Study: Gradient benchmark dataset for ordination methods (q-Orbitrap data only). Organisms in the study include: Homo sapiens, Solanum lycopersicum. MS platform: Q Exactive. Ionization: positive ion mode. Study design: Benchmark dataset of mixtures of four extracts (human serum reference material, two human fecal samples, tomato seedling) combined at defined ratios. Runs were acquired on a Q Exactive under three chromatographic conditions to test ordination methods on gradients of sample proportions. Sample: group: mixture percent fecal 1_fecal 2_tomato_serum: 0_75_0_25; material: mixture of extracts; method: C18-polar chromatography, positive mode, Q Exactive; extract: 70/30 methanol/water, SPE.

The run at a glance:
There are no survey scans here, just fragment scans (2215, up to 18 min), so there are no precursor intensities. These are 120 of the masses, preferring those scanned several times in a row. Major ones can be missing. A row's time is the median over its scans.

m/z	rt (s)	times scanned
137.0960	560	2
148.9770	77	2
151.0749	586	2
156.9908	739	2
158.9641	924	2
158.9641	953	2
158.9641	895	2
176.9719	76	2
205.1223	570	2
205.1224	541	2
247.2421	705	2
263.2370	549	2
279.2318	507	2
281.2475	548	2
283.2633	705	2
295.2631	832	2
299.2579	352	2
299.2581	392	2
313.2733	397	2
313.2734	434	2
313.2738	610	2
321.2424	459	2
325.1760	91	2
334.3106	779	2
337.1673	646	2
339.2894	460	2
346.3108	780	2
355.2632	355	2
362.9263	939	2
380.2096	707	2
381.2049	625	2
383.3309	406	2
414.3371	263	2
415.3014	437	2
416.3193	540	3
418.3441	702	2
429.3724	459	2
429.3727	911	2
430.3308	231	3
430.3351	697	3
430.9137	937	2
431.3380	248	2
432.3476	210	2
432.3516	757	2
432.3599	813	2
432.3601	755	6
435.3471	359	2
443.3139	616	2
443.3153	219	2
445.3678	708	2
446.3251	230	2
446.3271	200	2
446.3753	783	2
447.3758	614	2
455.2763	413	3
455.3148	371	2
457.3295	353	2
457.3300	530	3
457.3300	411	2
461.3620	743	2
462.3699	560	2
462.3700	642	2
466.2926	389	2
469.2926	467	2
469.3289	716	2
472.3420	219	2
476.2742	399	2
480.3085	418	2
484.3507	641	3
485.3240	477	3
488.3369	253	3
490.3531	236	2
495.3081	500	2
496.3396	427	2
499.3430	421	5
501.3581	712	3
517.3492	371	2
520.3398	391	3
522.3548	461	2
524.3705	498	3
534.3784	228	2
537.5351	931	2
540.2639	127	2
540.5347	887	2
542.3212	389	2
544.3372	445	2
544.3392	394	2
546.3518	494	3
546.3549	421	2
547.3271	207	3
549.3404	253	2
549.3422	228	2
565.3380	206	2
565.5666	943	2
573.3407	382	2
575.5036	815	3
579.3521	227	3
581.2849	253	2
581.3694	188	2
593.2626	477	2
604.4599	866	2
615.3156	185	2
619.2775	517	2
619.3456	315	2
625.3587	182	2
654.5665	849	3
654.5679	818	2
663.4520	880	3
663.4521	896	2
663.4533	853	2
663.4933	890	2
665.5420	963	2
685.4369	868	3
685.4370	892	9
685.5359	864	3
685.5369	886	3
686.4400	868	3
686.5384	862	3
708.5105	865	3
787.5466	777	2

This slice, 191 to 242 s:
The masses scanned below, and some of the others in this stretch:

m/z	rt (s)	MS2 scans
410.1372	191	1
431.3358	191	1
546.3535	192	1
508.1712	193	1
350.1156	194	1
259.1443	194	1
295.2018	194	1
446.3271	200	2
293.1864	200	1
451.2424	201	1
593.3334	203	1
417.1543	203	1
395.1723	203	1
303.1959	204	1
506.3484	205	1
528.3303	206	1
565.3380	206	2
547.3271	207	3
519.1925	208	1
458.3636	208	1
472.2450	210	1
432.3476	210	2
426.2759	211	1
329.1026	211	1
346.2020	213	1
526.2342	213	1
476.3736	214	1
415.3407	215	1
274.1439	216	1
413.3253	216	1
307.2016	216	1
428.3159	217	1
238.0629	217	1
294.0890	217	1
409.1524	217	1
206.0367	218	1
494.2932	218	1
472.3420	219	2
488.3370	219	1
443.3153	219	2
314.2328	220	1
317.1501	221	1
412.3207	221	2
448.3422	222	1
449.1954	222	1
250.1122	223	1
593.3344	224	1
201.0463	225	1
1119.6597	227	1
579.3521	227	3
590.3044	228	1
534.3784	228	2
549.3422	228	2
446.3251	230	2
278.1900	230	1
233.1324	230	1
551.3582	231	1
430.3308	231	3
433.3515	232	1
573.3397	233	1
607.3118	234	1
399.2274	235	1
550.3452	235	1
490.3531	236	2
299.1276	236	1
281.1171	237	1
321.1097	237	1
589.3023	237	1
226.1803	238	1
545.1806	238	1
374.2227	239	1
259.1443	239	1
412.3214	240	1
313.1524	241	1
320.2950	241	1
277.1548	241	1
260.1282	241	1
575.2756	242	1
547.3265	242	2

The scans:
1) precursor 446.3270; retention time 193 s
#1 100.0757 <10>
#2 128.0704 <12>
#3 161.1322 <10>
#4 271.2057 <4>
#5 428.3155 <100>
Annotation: Composition C27H44NO4+; not identified further. (p = 1.00). Class: Steroids and steroid derivatives.
Assigned peaks:
m/z 100.0757 C5H10NO+
m/z 128.0704 C6H10NO2+
m/z 161.1322 C12H17+
m/z 271.2057 C19H27O+
m/z 428.3155 C27H42NO3+

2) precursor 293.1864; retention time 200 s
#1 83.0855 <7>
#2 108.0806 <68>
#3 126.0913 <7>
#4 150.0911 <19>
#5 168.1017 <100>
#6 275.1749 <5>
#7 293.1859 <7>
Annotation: Composition C16H25N2O3+; not identified further. (p = 0.98).
Assigned peaks:
m/z 83.0855 C6H11+
m/z 108.0806 C7H10N+
m/z 126.0913 C7H12NO+
m/z 150.0911 C9H12NO+
m/z 168.1017 C9H14NO2+
m/z 275.1749 C16H23N2O2+
m/z 293.1859 C16H25N2O3+ (precursor)

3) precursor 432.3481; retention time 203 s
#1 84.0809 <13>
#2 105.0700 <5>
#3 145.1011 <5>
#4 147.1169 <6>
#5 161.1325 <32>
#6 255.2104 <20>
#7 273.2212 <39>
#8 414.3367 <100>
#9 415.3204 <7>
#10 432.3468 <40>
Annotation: C27H46NO3+; most likely C27H45NO3 as [M+H]+. No structure assigned. (p = 0.98). Class: Steroids and steroid derivatives.
Assigned peaks:
m/z 84.0809 C5H10N+
m/z 105.0700 C8H9+
m/z 145.1011 C11H13+
m/z 147.1169 C11H15+
m/z 161.1325 C12H17+
m/z 255.2104 C19H27+
m/z 273.2212 C19H29O+
m/z 414.3367 C27H44NO2+
m/z 415.3204 C27H43O3+
m/z 432.3468 C27H46NO3+ (precursor)
Ranked candidates for C27H45NO3 [M+H]+:
CC1CNC2(OC3CC4C5CCC6CC(O)CCC6(C)C5CCC4(C)C3C2C)C(O)C1, p=0.10
other, p=0.90

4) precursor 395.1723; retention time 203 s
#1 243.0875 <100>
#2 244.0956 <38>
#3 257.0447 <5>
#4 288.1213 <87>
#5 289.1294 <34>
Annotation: Ion formula probably C21H23N4O4+. (p = 0.53).
Assigned peaks:
m/z 243.0875 C12H11N4O2+
m/z 244.0956 C12H12N4O2+•
m/z 288.1213 C14H16N4O3+•
m/z 289.1294 C14H17N4O3+

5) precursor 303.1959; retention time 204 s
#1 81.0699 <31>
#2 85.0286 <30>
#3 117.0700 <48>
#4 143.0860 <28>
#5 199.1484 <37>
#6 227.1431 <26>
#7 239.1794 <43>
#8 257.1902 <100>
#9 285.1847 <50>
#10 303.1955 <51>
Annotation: Composition C19H27O3+; not identified further. (p = 1.00).
Assigned peaks:
m/z 81.0699 C6H9+
m/z 85.0286 C4H5O2+
m/z 117.0700 C9H9+
m/z 143.0860 C11H11+
m/z 199.1484 C15H19+
m/z 227.1431 C16H19O+
m/z 239.1794 C18H23+
m/z 257.1902 C18H25O+
m/z 285.1847 C19H25O2+
m/z 303.1955 C19H27O3+ (precursor)

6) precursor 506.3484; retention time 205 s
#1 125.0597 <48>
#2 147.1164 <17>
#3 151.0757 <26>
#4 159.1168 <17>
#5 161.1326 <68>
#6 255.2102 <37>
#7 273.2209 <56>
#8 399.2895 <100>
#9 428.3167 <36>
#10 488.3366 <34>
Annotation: Precursor ion composition C29H48NO6+; no structure assigned.
Assigned peaks:
m/z 125.0597 C7H9O2+
m/z 147.1164 C11H15+
m/z 151.0757 C9H11O2+
m/z 159.1168 C12H15+
m/z 161.1326 C12H17+
m/z 255.2102 C19H27+
m/z 273.2209 C19H29O+
m/z 399.2895 C26H39O3+
m/z 428.3167 C27H42NO3+
m/z 488.3366 C29H46NO5+

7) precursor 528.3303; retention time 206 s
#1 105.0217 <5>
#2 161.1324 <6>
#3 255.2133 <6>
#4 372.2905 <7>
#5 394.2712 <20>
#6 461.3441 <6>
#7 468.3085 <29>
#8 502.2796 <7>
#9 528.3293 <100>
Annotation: Precursor loses C2H4O2 to 468.3085. By mass alone: 161.1324 C12H17+. No formula scored well. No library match.

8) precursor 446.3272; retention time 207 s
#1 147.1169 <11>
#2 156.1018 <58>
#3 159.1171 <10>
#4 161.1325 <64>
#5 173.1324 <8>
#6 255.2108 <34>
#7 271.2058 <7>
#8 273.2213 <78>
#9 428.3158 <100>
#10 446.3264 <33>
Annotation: Composition C27H44NO4+; not identified further. (p = 1.00). Class: Steroids and steroid derivatives.
Assigned peaks:
m/z 147.1169 C11H15+
m/z 156.1018 C8H14NO2+
m/z 159.1171 C12H15+
m/z 161.1325 C12H17+
m/z 173.1324 C13H17+
m/z 255.2108 C19H27+
m/z 271.2058 C19H27O+
m/z 273.2213 C19H29O+
m/z 428.3158 C27H42NO3+
m/z 446.3264 C27H44NO4+ (precursor)

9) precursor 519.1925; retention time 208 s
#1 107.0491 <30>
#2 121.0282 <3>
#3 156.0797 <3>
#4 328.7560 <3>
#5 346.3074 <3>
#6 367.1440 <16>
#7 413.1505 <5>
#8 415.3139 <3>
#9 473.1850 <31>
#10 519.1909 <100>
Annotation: By mass alone: 107.0491 C7H7O+. Candidate ion formulas, none certain: C27H32N2NaO5S+ 0.30. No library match.

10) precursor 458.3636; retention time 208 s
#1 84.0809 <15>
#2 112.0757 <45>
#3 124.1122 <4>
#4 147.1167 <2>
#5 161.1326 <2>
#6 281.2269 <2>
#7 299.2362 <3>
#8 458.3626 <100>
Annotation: Composition C29H48NO3+; not identified further. (p = 0.99).
Assigned peaks:
m/z 84.0809 C5H10N+
m/z 112.0757 C6H10NO+
m/z 124.1122 C8H14N+
m/z 147.1167 C11H15+
m/z 161.1326 C12H17+
m/z 281.2269 C21H29+
m/z 299.2362 C21H31O+
m/z 458.3626 C29H48NO3+ (precursor)
Ranked candidates for C29H47NO3 [M+H]+:
CC1=C(CC2CCCC3CC(=O)CCC32C)C(C)CCC2(C1)OC1CC(C)CN(O)C1C2C, p=0.15
CCOC12CC(C)CNC1C(C)C1C(CC3C4CCC5CC(=O)CCC5(C)C4CCC31C)O2 (in silico), p=0.07
CC(=O)N1CC(C)CCC12OC1CC3C4CCC5CC(O)CCC5(C)C4CCC3(C)C1C2C, p=0.03
other, p=0.75

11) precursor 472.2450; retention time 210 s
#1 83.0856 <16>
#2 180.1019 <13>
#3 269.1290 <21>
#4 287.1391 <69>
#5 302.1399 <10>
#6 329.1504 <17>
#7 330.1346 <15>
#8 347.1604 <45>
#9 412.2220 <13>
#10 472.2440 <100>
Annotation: C25H34N3O6+; most likely C25H33N3O6 as [M+H]+. No structure assigned. (p = 0.88). Class: Tetrapyrroles and derivatives.
Assigned peaks:
m/z 83.0856 C6H11+
m/z 180.1019 C10H14NO2+
m/z 269.1290 C16H17N2O2+
m/z 287.1391 C16H19N2O3+
m/z 329.1504 C18H21N2O4+
m/z 330.1346 C18H20NO5+
m/z 347.1604 C18H23N2O5+
m/z 412.2220 C23H30N3O4+
m/z 472.2440 C25H34N3O6+ (precursor)

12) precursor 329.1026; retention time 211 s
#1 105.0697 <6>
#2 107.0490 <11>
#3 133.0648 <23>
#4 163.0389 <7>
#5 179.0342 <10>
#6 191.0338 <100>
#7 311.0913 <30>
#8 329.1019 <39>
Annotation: C18H17O6+; most likely C18H16O6 as [M+H]+. No structure assigned. (p = 0.98).
Assigned peaks:
m/z 105.0697 C8H9+
m/z 107.0490 C7H7O+
m/z 133.0648 C9H9O+
m/z 163.0389 C9H7O3+
m/z 179.0342 C9H7O4+
m/z 191.0338 C10H7O4+
m/z 311.0913 C18H15O5+
m/z 329.1019 C18H17O6+ (precursor)

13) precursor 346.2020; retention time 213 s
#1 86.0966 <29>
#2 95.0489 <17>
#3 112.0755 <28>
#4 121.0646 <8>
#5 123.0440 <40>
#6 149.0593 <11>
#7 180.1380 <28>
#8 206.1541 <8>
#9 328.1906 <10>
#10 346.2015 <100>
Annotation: Composition C20H28NO4+; not identified further. (p = 0.99).
Assigned peaks:
m/z 86.0966 C5H12N+
m/z 95.0489 C6H7O+
m/z 112.0755 C6H10NO+
m/z 121.0646 C8H9O+
m/z 123.0440 C7H7O2+
m/z 149.0593 C9H9O2+
m/z 180.1380 C11H18NO+
m/z 206.1541 C13H20NO+
m/z 328.1906 C20H26NO3+
m/z 346.2015 C20H28NO4+ (precursor)

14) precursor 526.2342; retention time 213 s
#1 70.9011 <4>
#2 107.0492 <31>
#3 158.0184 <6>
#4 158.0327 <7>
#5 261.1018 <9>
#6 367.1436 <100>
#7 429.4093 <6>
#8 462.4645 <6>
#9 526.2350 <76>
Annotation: By mass alone: 107.0492 C7H7O+. Candidate ion formulas, none certain: C31H32N3O5+ 0.21. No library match.

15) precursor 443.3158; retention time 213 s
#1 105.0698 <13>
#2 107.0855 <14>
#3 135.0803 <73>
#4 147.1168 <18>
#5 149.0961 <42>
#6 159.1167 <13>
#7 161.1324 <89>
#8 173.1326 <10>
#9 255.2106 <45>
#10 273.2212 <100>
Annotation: Composition C28H43O4+; not identified further. (p = 0.92).
Assigned peaks:
m/z 105.0698 C8H9+
m/z 107.0855 C8H11+
m/z 135.0803 C9H11O+
m/z 147.1168 C11H15+
m/z 149.0961 C10H13O+
m/z 159.1167 C12H15+
m/z 161.1324 C12H17+
m/z 173.1326 C13H17+
m/z 255.2106 C19H27+
m/z 273.2212 C19H29O+

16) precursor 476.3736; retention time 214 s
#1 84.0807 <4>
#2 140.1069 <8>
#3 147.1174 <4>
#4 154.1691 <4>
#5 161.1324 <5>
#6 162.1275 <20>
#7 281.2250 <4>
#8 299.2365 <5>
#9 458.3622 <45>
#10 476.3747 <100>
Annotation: Composition C29H50NO4+; not identified further. (p = 0.98). Class: Steroids and steroid derivatives.
Assigned peaks:
m/z 84.0807 C5H10N+
m/z 140.1069 C8H14NO+
m/z 147.1174 C11H15+
m/z 161.1324 C12H17+
m/z 162.1275 C11H16N+
m/z 299.2365 C21H31O+
m/z 458.3622 C29H48NO3+
m/z 476.3747 C29H50NO4+ (precursor)

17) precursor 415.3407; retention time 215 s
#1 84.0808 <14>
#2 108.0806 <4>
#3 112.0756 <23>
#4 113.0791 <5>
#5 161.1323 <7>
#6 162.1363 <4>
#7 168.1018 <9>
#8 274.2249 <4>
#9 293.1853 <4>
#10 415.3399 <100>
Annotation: Ion formula probably C27H44NO2+. What was isolated is the M+1 isotope of that ion. (p = 0.86)

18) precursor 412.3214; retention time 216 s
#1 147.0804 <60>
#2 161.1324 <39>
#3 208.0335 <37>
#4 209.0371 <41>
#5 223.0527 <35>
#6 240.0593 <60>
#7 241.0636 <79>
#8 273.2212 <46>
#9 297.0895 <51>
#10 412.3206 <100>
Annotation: Ion formula probably C27H42NO2+.

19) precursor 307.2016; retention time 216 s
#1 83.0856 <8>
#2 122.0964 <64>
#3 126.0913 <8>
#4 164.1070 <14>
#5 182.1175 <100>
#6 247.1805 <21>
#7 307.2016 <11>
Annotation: Ion formula probably C17H27N2O3+. (p = 0.51).
Assigned peaks:
m/z 83.0856 C6H11+
m/z 122.0964 C8H12N+
m/z 126.0913 C7H12NO+
m/z 164.1070 C10H14NO+
m/z 182.1175 C10H16NO2+
m/z 247.1805 C15H23N2O+
m/z 307.2016 C17H27N2O3+ (precursor)

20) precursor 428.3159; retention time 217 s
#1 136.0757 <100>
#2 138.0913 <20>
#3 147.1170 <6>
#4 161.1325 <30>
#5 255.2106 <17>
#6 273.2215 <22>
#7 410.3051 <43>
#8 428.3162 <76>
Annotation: Composition C27H42NO3+; not identified further. (p = 1.00). Class: Steroids and steroid derivatives.
Assigned peaks:
m/z 136.0757 C8H10NO+
m/z 138.0913 C8H12NO+
m/z 147.1170 C11H15+
m/z 161.1325 C12H17+
m/z 255.2106 C19H27+
m/z 273.2215 C19H29O+
m/z 410.3051 C27H40NO2+
m/z 428.3162 C27H42NO3+ (precursor)

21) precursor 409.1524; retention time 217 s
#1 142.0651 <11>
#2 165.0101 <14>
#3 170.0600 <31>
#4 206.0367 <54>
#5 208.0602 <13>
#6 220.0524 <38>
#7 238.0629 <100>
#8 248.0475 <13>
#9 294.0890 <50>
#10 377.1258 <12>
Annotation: [M+H]+ of amlodipine (C20H25ClN2O5); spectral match. C(=O)(OC)C1=C(C)NC(COCCN)=C(C(=O)OCC)C1c1ccccc1Cl Stereochemistry is not determined. (Organoheterocyclic compounds / Pyridines and derivatives).
Assigned peaks:
m/z 142.0651 C10H8N+
m/z 165.0101 C9H6ClO+
m/z 170.0600 C11H8NO+
m/z 206.0367 C11H9ClNO+
m/z 208.0602 C10H10NO4+
m/z 220.0524 C12H11ClNO+
m/z 238.0629 C12H13ClNO2+
m/z 248.0475 C13H11ClNO2+
m/z 294.0890 C15H17ClNO3+
m/z 377.1258 C19H22ClN2O4+

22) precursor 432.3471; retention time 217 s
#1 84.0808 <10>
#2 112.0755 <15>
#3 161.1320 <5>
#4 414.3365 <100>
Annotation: C27H46NO3+; most likely C27H45NO3 as [M+H]+. No structure assigned. (p = 0.93). Class: Steroids and steroid derivatives.
Assigned peaks:
m/z 84.0808 C5H10N+
m/z 112.0755 C6H10NO+
m/z 161.1320 C12H17+
m/z 414.3365 C27H44NO2+
Ranked candidates for C27H45NO3 [M+H]+:
CC1CNC2(OC3CC4C5CCC6CC(O)CCC6(C)C5CCC4(C)C3C2C)C(O)C1, p=0.10
other, p=0.90

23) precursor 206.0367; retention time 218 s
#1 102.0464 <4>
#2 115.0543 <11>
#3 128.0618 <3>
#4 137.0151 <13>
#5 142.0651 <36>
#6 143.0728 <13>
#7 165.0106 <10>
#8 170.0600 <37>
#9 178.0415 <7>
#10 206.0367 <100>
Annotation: Composition C11H9ClNO+; not identified further. (p = 0.99).
Assigned peaks:
m/z 102.0464 C8H6+•
m/z 115.0543 C9H7+
m/z 137.0151 C8H6Cl+
m/z 142.0651 C10H8N+
m/z 143.0728 C10H9N+•
m/z 165.0106 C9H6ClO+
m/z 170.0600 C11H8NO+
m/z 178.0415 C10H9ClN+
m/z 206.0367 C11H9ClNO+ (precursor)

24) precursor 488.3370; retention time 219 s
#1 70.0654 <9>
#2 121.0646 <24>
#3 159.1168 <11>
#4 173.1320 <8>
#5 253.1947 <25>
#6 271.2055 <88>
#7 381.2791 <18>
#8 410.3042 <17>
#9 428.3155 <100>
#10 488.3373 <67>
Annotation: Composition C29H46NO5+; not identified further. (p = 1.00). Class: Steroids and steroid derivatives.
Assigned peaks:
m/z 70.0654 C4H8N+
m/z 121.0646 C8H9O+
m/z 159.1168 C12H15+
m/z 173.1320 C13H17+
m/z 253.1947 C19H25+
m/z 271.2055 C19H27O+
m/z 381.2791 C26H37O2+
m/z 410.3042 C27H40NO2+
m/z 428.3155 C27H42NO3+
m/z 488.3373 C29H46NO5+ (precursor)

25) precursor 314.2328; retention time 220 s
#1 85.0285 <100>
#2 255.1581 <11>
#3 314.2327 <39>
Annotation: Level 3: CAR 10:1 | C17H31NO4 | [M+H]+. Double-bond position and branching are not determined.
Assigned peaks:
m/z 85.0285 C4H5O2+
m/z 255.1581 C14H23O4+
m/z 314.2327 C17H32NO4+ (precursor)

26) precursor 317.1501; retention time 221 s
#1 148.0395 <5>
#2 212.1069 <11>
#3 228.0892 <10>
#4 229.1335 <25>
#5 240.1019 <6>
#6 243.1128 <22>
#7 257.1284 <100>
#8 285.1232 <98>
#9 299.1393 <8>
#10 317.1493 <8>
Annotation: C17H21N2O4+; most likely C17H20N2O4 as [M+H]+. No structure assigned. (p = 0.82).
Assigned peaks:
m/z 148.0395 C8H6NO2+
m/z 212.1069 C14H14NO+
m/z 228.0892 C13H12N2O2+•
m/z 229.1335 C14H17N2O+
m/z 240.1019 C15H14NO2+
m/z 243.1128 C14H15N2O2+
m/z 257.1284 C15H17N2O2+
m/z 285.1232 C16H17N2O3+
m/z 299.1393 C17H19N2O3+
m/z 317.1493 C17H21N2O4+ (precursor)

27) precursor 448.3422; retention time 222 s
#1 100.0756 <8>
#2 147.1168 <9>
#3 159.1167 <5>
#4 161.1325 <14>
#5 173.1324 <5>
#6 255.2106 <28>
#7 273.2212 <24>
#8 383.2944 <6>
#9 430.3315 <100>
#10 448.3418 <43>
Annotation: Composition C27H46NO4+; not identified further. (p = 1.00). Class: Steroids and steroid derivatives.
Assigned peaks:
m/z 100.0756 C5H10NO+
m/z 147.1168 C11H15+
m/z 159.1167 C12H15+
m/z 161.1325 C12H17+
m/z 173.1324 C13H17+
m/z 255.2106 C19H27+
m/z 273.2212 C19H29O+
m/z 383.2944 C26H39O2+
m/z 430.3315 C27H44NO3+
m/z 448.3418 C27H46NO4+ (precursor)

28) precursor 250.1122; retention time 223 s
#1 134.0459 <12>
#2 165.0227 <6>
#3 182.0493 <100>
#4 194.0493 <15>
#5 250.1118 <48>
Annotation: Composition C11H16N5S+; not identified further. (p = 0.99). Class: Imidazopyrimidines.
Assigned peaks:
m/z 134.0459 C5H4N5+
m/z 165.0227 C6H5N4S+
m/z 182.0493 C6H8N5S+
m/z 194.0493 C7H8N5S+
m/z 250.1118 C11H16N5S+ (precursor)

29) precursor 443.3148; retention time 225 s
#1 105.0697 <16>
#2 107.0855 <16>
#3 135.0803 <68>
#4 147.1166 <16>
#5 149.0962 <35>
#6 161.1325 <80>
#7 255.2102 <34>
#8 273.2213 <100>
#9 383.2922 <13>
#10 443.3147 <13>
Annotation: Composition C28H43O4+; not identified further. (p = 0.92).
Assigned peaks:
m/z 105.0697 C8H9+
m/z 107.0855 C8H11+
m/z 135.0803 C9H11O+
m/z 147.1166 C11H15+
m/z 149.0962 C10H13O+
m/z 161.1325 C12H17+
m/z 255.2102 C19H27+
m/z 273.2213 C19H29O+
m/z 443.3147 C28H43O4+ (precursor)

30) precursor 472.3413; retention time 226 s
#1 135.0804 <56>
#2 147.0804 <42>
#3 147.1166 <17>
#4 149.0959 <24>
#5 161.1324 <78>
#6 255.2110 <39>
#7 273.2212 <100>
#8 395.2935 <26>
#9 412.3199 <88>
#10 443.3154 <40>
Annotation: Composition C29H46NO4+; not identified further. (p = 0.99). Class: Steroids and steroid derivatives.
Assigned peaks:
m/z 135.0804 C9H11O+
m/z 147.0804 C10H11O+
m/z 147.1166 C11H15+
m/z 149.0959 C10H13O+
m/z 161.1324 C12H17+
m/z 255.2110 C19H27+
m/z 273.2212 C19H29O+
m/z 395.2935 C27H39O2+
m/z 412.3199 C27H42NO2+
m/z 443.3154 C28H43O4+

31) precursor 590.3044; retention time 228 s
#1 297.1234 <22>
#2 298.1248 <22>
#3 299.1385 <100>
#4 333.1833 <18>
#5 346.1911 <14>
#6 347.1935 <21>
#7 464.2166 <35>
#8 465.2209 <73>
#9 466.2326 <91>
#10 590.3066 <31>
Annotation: No formula scored well. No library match.

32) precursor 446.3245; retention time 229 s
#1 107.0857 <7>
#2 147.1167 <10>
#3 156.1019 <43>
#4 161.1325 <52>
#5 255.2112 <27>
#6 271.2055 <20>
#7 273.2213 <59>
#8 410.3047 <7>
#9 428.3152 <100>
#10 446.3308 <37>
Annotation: Composition C27H44NO4+; not identified further. (p = 1.00). Class: Steroids and steroid derivatives.
Assigned peaks:
m/z 107.0857 C8H11+
m/z 147.1167 C11H15+
m/z 156.1019 C8H14NO2+
m/z 161.1325 C12H17+
m/z 255.2112 C19H27+
m/z 271.2055 C19H27O+
m/z 273.2213 C19H29O+
m/z 410.3047 C27H40NO2+
m/z 428.3152 C27H42NO3+
m/z 446.3308 C27H44NO4+ (precursor)

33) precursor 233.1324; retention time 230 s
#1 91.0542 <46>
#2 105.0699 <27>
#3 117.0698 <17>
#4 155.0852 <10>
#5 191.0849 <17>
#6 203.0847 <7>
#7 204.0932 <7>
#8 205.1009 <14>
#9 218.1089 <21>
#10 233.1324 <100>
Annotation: Composition C18H17+; not identified further. (p = 1.00).
Assigned peaks:
m/z 91.0542 C7H7+
m/z 105.0699 C8H9+
m/z 117.0698 C9H9+
m/z 155.0852 C12H11+
m/z 191.0849 C15H11+
m/z 203.0847 C16H11+
m/z 204.0932 C16H12+•
m/z 205.1009 C16H13+
m/z 218.1089 C17H14+•
m/z 233.1324 C18H17+ (precursor)

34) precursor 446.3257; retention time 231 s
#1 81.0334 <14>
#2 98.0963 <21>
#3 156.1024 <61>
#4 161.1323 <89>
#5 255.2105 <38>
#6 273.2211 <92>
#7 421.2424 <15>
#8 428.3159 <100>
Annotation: Composition C27H44NO4+; not identified further. (p = 1.00). Class: Steroids and steroid derivatives.
Assigned peaks:
m/z 81.0334 C5H5O+
m/z 98.0963 C6H12N+
m/z 156.1024 C8H14NO2+
m/z 161.1323 C12H17+
m/z 255.2105 C19H27+
m/z 273.2211 C19H29O+
m/z 428.3159 C27H42NO3+

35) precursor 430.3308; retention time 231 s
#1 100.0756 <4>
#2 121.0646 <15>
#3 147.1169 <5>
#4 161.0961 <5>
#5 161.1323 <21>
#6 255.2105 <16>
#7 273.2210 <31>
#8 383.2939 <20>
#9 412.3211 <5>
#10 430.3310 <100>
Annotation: Ion formula probably C27H44NO3+. (p = 0.74).
Assigned peaks:
m/z 100.0756 C5H10NO+
m/z 121.0646 C8H9O+
m/z 147.1169 C11H15+
m/z 161.0961 C11H13O+
m/z 161.1323 C12H17+
m/z 255.2105 C19H27+
m/z 273.2210 C19H29O+
m/z 383.2939 C26H39O2+
m/z 412.3211 C27H42NO2+
m/z 430.3310 C27H44NO3+ (precursor)

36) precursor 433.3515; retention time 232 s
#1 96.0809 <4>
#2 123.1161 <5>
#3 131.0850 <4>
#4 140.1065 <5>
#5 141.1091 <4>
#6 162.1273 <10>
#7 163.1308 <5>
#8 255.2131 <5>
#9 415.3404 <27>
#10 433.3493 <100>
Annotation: Ion formula probably C27H46NO3+. What was isolated is the M+1 isotope of that ion.

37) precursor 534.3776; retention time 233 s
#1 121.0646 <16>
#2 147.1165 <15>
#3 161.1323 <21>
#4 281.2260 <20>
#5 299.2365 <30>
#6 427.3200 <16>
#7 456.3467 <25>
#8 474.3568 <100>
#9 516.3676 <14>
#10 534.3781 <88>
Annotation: Precursor loses H2O to 516.3676, C2H4O2 to 474.3568. Candidate ion formulas, none certain: C31H52NO6+ 0.88. If C31H52NO6+: assigned ions: 516.3676 C31H50NO5+, 474.3568 C29H48NO4+, 456.3467 C29H46NO3+, 427.3200 C28H43O3+, 299.2365 C21H31O+, 281.2260 C21H29+, 161.1323 C12H17+, 147.1165 C11H15+, 121.0646 C8H9O+. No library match.

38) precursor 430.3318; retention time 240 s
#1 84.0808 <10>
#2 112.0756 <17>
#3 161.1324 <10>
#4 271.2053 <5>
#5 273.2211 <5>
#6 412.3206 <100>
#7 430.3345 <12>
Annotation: Composition C27H44NO3+; not identified further. (p = 1.00). Class: Steroids and steroid derivatives.
Assigned peaks:
m/z 84.0808 C5H10N+
m/z 112.0756 C6H10NO+
m/z 161.1324 C12H17+
m/z 271.2053 C19H27O+
m/z 273.2211 C19H29O+
m/z 412.3206 C27H42NO2+
m/z 430.3345 C27H44NO3+ (precursor)

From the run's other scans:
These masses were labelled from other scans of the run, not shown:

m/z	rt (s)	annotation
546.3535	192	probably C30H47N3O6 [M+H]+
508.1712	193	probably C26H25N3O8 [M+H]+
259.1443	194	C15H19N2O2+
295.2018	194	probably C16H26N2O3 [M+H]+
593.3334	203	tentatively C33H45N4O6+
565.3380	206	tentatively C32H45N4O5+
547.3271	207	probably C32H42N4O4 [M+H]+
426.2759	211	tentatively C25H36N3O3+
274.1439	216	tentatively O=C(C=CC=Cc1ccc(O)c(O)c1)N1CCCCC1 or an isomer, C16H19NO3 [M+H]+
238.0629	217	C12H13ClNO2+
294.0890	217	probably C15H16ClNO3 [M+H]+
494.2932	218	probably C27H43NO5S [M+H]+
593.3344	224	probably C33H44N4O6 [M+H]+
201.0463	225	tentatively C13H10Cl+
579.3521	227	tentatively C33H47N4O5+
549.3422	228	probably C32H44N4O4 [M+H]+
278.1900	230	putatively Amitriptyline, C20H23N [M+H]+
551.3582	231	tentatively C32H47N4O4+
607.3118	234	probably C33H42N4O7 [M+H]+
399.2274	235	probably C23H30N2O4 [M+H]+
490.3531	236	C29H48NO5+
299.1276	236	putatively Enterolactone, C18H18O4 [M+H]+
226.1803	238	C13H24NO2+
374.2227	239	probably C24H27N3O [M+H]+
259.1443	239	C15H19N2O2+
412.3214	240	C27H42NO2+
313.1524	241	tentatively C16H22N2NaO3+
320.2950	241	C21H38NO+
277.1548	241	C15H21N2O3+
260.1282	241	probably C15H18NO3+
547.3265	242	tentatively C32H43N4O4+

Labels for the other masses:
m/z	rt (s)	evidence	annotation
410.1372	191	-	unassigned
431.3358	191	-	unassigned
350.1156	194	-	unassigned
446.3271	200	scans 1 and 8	C27H44NO4+
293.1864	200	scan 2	C16H25N2O3+
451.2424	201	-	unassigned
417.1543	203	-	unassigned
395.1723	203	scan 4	tentatively C21H23N4O4+
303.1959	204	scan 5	C19H27O3+
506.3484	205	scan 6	C29H48NO6+
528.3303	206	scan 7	unassigned
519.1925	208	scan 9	unassigned
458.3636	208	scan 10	C29H48NO3+
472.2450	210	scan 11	probably C25H33N3O6 [M+H]+
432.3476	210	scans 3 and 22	probably C27H45NO3 [M+H]+
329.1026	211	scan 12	probably C18H16O6 [M+H]+
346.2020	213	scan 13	C20H28NO4+
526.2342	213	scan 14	unassigned
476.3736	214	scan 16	C29H50NO4+
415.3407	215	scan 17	perhaps an isotope peak of C27H44NO2+
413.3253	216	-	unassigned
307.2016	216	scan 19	tentatively C17H27N2O3+
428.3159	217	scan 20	C27H42NO3+
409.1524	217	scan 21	putatively amlodipine, C20H25ClN2O5 [M+H]+
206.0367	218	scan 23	C11H9ClNO+
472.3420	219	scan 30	C29H46NO4+
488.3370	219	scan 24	C29H46NO5+
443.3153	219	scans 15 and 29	C28H43O4+
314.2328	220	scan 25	CAR 10:1, C17H31NO4 [M+H]+
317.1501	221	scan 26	probably C17H20N2O4 [M+H]+
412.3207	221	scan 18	tentatively C27H42NO2+
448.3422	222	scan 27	C27H46NO4+
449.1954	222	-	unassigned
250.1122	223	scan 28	C11H16N5S+
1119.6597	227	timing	probably [2M+Na]+ of the molecule that gives 549.3422 (C32H44N4O4)
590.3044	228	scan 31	unassigned
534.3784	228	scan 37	unassigned
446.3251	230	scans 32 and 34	C27H44NO4+
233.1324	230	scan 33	C18H17+
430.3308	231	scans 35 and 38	tentatively C27H44NO3+
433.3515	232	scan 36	perhaps an isotope peak of C27H46NO3+
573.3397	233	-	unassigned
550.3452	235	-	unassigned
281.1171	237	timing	probably [M+H-H2O]+ of the molecule that gives 299.1276 (putatively Enterolactone)
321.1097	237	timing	probably [M+Na]+ of the molecule that gives 299.1276 (putatively Enterolactone)
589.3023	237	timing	probably [M+H-H2O]+ of the molecule that gives 607.3118 (C33H42N4O7)
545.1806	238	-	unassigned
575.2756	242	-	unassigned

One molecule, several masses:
- At 228 s, 2 masses probably come from one molecule, C32H44N4O4: 549.3422 [M+H]+ and 1119.6597 [2M+Na]+.
- At 234 s, 2 masses probably come from one molecule, C33H42N4O7: 607.3118 [M+H]+ and 589.3023 [M+H-H2O]+.
- At 236 s, 3 masses probably come from one molecule, putatively Enterolactone (C18H18O4): 299.1276 [M+H]+, 321.1097 [M+Na]+ and 281.1171 [M+H-H2O]+.